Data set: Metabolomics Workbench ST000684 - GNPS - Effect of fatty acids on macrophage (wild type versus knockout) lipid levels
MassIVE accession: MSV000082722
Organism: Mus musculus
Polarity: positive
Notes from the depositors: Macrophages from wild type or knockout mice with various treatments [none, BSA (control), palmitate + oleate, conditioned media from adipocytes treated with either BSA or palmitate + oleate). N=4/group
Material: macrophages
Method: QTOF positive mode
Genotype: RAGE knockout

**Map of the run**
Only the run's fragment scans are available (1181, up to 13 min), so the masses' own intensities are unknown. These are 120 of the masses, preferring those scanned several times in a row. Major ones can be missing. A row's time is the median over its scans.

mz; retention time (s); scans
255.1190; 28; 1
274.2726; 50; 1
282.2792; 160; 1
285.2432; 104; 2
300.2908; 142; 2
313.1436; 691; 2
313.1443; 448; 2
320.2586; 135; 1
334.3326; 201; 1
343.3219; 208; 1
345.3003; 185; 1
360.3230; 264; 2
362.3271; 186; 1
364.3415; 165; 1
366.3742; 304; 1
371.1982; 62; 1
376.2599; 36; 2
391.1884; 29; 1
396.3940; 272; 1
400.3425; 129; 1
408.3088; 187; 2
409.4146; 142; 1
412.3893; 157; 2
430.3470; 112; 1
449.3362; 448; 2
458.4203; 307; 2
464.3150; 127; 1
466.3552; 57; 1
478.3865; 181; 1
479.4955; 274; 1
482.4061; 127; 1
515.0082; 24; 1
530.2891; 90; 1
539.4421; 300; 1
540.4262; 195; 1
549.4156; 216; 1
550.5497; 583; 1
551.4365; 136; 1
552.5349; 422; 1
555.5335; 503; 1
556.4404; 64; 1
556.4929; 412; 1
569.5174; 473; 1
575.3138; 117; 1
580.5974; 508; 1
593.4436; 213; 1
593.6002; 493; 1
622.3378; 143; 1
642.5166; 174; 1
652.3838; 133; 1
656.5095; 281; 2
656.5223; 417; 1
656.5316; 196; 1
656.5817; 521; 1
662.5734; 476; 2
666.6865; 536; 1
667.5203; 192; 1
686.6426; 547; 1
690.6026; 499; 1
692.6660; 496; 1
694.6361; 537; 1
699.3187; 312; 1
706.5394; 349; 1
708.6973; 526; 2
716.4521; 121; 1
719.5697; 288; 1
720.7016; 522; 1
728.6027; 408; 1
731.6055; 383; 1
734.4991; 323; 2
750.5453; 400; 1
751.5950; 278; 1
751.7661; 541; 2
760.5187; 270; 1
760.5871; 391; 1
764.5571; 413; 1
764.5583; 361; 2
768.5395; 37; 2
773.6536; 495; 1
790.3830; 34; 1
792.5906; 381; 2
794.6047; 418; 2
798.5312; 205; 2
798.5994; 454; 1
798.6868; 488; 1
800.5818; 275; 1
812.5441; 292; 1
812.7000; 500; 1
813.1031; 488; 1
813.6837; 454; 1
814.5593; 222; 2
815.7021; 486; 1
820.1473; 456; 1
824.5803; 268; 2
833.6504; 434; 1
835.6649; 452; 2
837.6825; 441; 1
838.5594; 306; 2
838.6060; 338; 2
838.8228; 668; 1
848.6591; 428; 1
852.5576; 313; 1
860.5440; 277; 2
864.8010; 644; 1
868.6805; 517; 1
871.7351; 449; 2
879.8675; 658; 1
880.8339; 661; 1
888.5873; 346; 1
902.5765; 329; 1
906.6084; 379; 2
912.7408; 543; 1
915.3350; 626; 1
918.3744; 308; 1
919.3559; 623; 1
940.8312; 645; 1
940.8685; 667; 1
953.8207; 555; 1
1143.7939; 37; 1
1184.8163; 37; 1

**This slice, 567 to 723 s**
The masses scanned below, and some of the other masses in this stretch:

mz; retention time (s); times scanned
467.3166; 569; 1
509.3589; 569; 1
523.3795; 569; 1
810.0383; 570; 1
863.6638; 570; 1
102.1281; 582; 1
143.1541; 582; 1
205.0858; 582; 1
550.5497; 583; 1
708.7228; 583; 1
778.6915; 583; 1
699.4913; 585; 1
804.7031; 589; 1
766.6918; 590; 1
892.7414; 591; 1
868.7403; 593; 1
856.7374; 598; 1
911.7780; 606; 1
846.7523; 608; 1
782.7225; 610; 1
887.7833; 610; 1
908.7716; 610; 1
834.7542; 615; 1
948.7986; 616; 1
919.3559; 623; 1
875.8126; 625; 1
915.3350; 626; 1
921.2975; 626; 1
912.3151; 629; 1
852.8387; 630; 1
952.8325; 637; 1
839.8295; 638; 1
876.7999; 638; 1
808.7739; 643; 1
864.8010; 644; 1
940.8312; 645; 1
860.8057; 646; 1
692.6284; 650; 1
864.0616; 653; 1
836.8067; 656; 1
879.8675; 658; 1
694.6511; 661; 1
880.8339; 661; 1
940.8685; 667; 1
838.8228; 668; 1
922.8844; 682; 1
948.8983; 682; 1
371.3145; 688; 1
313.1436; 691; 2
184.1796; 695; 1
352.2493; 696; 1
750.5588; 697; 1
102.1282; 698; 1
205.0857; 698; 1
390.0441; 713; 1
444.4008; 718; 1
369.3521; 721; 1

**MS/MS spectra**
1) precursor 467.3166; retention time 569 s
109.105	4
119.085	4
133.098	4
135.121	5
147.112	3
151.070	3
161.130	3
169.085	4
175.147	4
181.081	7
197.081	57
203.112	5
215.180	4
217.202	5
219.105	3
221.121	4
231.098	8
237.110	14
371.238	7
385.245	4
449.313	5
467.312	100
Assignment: Small ions: 147.112 C6H15N2O2+, 119.085 C9H11+.

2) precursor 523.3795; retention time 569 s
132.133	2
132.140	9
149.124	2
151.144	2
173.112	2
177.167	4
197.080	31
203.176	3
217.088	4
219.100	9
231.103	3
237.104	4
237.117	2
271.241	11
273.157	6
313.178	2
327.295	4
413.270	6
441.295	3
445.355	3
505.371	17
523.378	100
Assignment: Best ion formula, uncertain: C34H51O4+.

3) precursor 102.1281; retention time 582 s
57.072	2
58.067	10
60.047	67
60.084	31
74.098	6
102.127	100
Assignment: Best ion formula, uncertain: C6H16N+.

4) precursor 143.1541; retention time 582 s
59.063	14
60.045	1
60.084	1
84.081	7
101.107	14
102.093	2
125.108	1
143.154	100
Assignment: C8H19N2+; most likely C8H18N2 as [M+H]+. No structure assigned. Class: Organonitrogen compounds.
Structure candidates for C8H18N2 [M+H]+, most likely first:
N,N'-di(propan-2-yl)ethene-1,2-diamine, CC(C)NC=CNC(C)C (6%)
N,N'-di(propan-2-yl)ethanimidamide, CC(=NC(C)C)NC(C)C (6%)
not listed (88%)
Assigned peaks:
143.154 C8H19N2+ precursor
101.107 C5H13N2+
84.081 C5H10N+

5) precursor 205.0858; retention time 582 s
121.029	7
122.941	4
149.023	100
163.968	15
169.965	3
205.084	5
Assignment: Likely Monobutyl phthalate, CCCCOC(=O)c1ccccc1C(=O)O or a close isomer (C12H14O4, [M+H-H2O]+).
Structure candidates for C12H14O4 [M+H-H2O]+, most likely first:
Monobutyl phthalate, CCCCOC(=O)c1ccccc1C(=O)O (40%)
not listed (60%)
Assigned peaks:
205.084 C12H13O3+ precursor
149.023 C8H5O3+
121.029 C7H5O2+

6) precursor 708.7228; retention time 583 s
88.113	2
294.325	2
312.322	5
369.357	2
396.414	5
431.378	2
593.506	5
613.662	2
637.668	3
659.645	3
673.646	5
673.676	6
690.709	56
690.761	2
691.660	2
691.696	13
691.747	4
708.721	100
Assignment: C46H94NO3+; most likely C46H93NO3 as [M+H]+. No structure assigned.
Assigned peaks:
708.721 C46H94NO3+ precursor
691.696 C46H91O3+
690.709 C46H92NO2+
637.668 C46H85+

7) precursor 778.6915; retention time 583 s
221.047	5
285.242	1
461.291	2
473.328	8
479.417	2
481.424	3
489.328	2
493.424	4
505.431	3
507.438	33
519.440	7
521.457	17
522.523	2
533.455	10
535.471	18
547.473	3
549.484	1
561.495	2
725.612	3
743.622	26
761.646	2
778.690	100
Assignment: Lipid: TG 45:2 (C48H88O6, [M+NH4]+). Sum composition; the individual chains are not resolved.
Assigned peaks:
778.690 C48H92NO6+ precursor
549.484 C35H65O4+
547.473 C35H63O4+
535.471 C34H63O4+
533.455 C34H61O4+
522.523 C34H68NO2+
521.457 C33H61O4+
519.440 C33H59O4+
507.438 C32H59O4+
493.424 C31H57O4+
481.424 C30H57O4+
285.242 C17H33O3+

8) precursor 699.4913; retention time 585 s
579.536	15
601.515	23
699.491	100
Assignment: C37H73NaO8P+; most likely C37H73O8P as [M+Na]+. No structure assigned.
Assigned peaks:
699.491 C37H73NaO8P+ precursor
601.515 C37H70NaO4+

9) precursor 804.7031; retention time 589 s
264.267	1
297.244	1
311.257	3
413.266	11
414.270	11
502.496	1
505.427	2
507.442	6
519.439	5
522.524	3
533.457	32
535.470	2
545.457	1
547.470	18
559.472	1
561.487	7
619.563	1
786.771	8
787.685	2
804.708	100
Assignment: Level 3: TG 47:3 | C50H90O6 | [M+NH4]+.
Assigned peaks:
804.708 C50H94NO6+ precursor
787.685 C50H91O6+
619.563 C40H75O4+
561.487 C36H65O4+
547.470 C35H63O4+
545.457 C35H61O4+
535.470 C34H63O4+
533.457 C34H61O4+
522.524 C34H68NO2+
519.439 C33H59O4+
507.442 C32H59O4+
505.427 C32H57O4+
413.266 C26H37O4+
311.257 C19H35O3+

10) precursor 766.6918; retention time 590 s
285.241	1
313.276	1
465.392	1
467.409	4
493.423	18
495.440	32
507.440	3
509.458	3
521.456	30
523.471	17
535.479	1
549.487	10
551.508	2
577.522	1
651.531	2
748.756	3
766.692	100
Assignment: Lipid: TG 44:1 (C47H88O6, [M+NH4]+).
Assigned peaks:
766.692 C47H92NO6+ precursor
577.522 C37H69O4+
549.487 C35H65O4+
523.471 C33H63O4+
521.456 C33H61O4+
509.458 C32H61O4+
507.440 C32H59O4+
495.440 C31H59O4+
493.423 C31H57O4+
467.409 C29H55O4+

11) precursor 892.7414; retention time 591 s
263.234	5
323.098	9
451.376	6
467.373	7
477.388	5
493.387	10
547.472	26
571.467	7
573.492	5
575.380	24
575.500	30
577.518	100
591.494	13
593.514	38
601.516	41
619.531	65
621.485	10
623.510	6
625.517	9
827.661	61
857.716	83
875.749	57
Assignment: Level 3: TG 54:8 | C57H94O6 | [M+NH4]+.
Assigned peaks:
625.517 C41H69O4+
621.485 C41H65O4+
619.531 C39H71O5+
601.516 C39H69O4+
593.514 C37H69O5+
577.518 C37H69O4+
575.500 C37H67O4+
547.472 C35H63O4+
493.387 C30H53O5+
467.373 C28H51O5+
451.376 C28H51O4+

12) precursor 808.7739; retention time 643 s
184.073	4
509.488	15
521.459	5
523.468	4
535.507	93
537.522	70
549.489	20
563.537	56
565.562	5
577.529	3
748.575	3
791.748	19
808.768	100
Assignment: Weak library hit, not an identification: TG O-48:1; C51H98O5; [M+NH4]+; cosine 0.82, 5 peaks. Losses from the precursor: NH3 to 791.748.

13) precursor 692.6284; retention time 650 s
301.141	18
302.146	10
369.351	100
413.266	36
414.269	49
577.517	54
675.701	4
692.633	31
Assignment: A weak lead: CE 20:3, C47H78O2, [M+NH4]+.

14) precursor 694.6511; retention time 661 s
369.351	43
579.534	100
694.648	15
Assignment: Best ion formula, uncertain: C47H84NO2+.
Assigned peaks:
694.648 C47H84NO2+ precursor
579.534 C40H69NO+•
369.351 C27H45+

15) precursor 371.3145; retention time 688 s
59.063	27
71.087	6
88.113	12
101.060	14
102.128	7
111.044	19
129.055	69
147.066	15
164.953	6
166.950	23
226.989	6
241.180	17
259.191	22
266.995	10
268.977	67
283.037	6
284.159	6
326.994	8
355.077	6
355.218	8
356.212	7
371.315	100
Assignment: Composition C22H43O4+; not identified further. This scan alone may not settle the call.

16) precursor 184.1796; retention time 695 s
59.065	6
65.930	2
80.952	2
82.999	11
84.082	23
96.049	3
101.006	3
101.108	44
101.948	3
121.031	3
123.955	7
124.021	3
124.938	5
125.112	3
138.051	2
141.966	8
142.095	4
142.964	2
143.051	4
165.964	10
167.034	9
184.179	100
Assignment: Small ions: 101.108 C5H13N2+.

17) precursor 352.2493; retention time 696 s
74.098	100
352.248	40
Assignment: Best ion formula, uncertain: C20H34NO4+. This scan alone may not settle the call.

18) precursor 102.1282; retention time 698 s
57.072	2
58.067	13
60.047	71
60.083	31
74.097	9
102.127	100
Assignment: C6H16N+; most likely C6H15N as [M+H]+. No structure assigned.

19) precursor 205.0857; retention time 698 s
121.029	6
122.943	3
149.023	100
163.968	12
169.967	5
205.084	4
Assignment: Likely Monobutyl phthalate, CCCCOC(=O)c1ccccc1C(=O)O or a close isomer (C12H14O4, [M+H-H2O]+).
Structure candidates for C12H14O4 [M+H-H2O]+, most likely first:
Monobutyl phthalate, CCCCOC(=O)c1ccccc1C(=O)O (40%)
not listed (60%)
Assigned peaks:
205.084 C12H13O3+ precursor
149.023 C8H5O3+
121.029 C7H5O2+

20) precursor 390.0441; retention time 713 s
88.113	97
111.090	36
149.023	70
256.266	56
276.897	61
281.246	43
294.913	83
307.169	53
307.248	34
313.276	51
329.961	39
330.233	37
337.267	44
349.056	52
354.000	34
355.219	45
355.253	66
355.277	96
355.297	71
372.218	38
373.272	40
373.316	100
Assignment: Small ions: 88.113 C5H14N+.

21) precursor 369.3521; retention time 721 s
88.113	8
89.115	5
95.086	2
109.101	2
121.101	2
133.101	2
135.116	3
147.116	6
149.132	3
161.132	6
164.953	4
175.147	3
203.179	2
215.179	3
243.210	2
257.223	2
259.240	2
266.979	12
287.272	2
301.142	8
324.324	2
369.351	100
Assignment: Composition C27H45+; not identified further.

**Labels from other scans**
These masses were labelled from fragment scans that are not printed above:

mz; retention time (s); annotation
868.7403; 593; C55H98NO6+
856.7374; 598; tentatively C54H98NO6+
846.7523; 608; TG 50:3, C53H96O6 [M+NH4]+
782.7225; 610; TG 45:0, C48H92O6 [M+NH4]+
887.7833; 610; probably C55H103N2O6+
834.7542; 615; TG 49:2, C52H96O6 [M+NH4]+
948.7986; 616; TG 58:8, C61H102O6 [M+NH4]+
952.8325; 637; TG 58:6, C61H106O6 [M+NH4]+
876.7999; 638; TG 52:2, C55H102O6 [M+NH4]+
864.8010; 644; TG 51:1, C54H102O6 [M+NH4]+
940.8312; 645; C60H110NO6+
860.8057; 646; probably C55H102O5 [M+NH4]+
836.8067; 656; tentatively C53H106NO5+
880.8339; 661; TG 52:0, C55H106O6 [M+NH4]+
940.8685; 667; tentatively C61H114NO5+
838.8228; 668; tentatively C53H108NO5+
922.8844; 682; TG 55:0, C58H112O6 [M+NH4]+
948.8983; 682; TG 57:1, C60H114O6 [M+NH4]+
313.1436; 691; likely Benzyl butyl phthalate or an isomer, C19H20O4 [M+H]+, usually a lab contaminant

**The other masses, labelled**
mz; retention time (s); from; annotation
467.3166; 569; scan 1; no label
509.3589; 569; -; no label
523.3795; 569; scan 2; tentatively C34H51O4+
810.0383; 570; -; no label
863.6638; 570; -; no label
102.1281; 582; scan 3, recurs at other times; tentatively C6H16N+ (perhaps background, or a peak's tail)
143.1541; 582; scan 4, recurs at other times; probably C8H18N2 [M+H]+ (perhaps background, or a peak's tail)
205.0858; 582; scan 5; likely Monobutyl phthalate or an isomer, C12H14O4 [M+H-H2O]+, usually a lab contaminant
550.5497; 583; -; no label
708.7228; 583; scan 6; probably C46H93NO3 [M+H]+
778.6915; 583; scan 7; TG 45:2, C48H88O6 [M+NH4]+
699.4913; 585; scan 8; probably C37H73O8P [M+Na]+
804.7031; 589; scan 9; TG 47:3, C50H90O6 [M+NH4]+
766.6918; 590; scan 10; TG 44:1, C47H88O6 [M+NH4]+
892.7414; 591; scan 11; TG 54:8, C57H94O6 [M+NH4]+
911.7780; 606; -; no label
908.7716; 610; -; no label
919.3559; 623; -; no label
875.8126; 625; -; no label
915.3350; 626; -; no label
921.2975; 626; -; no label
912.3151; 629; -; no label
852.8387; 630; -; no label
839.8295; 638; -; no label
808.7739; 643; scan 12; no label
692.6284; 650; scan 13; tentatively CE 20:3, C47H78O2 [M+NH4]+
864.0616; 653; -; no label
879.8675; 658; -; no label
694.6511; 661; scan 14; tentatively C47H84NO2+
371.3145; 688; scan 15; probably C22H43O4+
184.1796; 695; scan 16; no label
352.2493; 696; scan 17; tentatively C20H34NO4+
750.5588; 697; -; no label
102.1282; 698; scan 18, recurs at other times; probably C6H15N [M+H]+ (perhaps background, or a peak's tail)
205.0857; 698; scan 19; likely Monobutyl phthalate or an isomer, C12H14O4 [M+H-H2O]+, usually a lab contaminant
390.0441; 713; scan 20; no label
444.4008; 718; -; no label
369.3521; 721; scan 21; probably C27H45+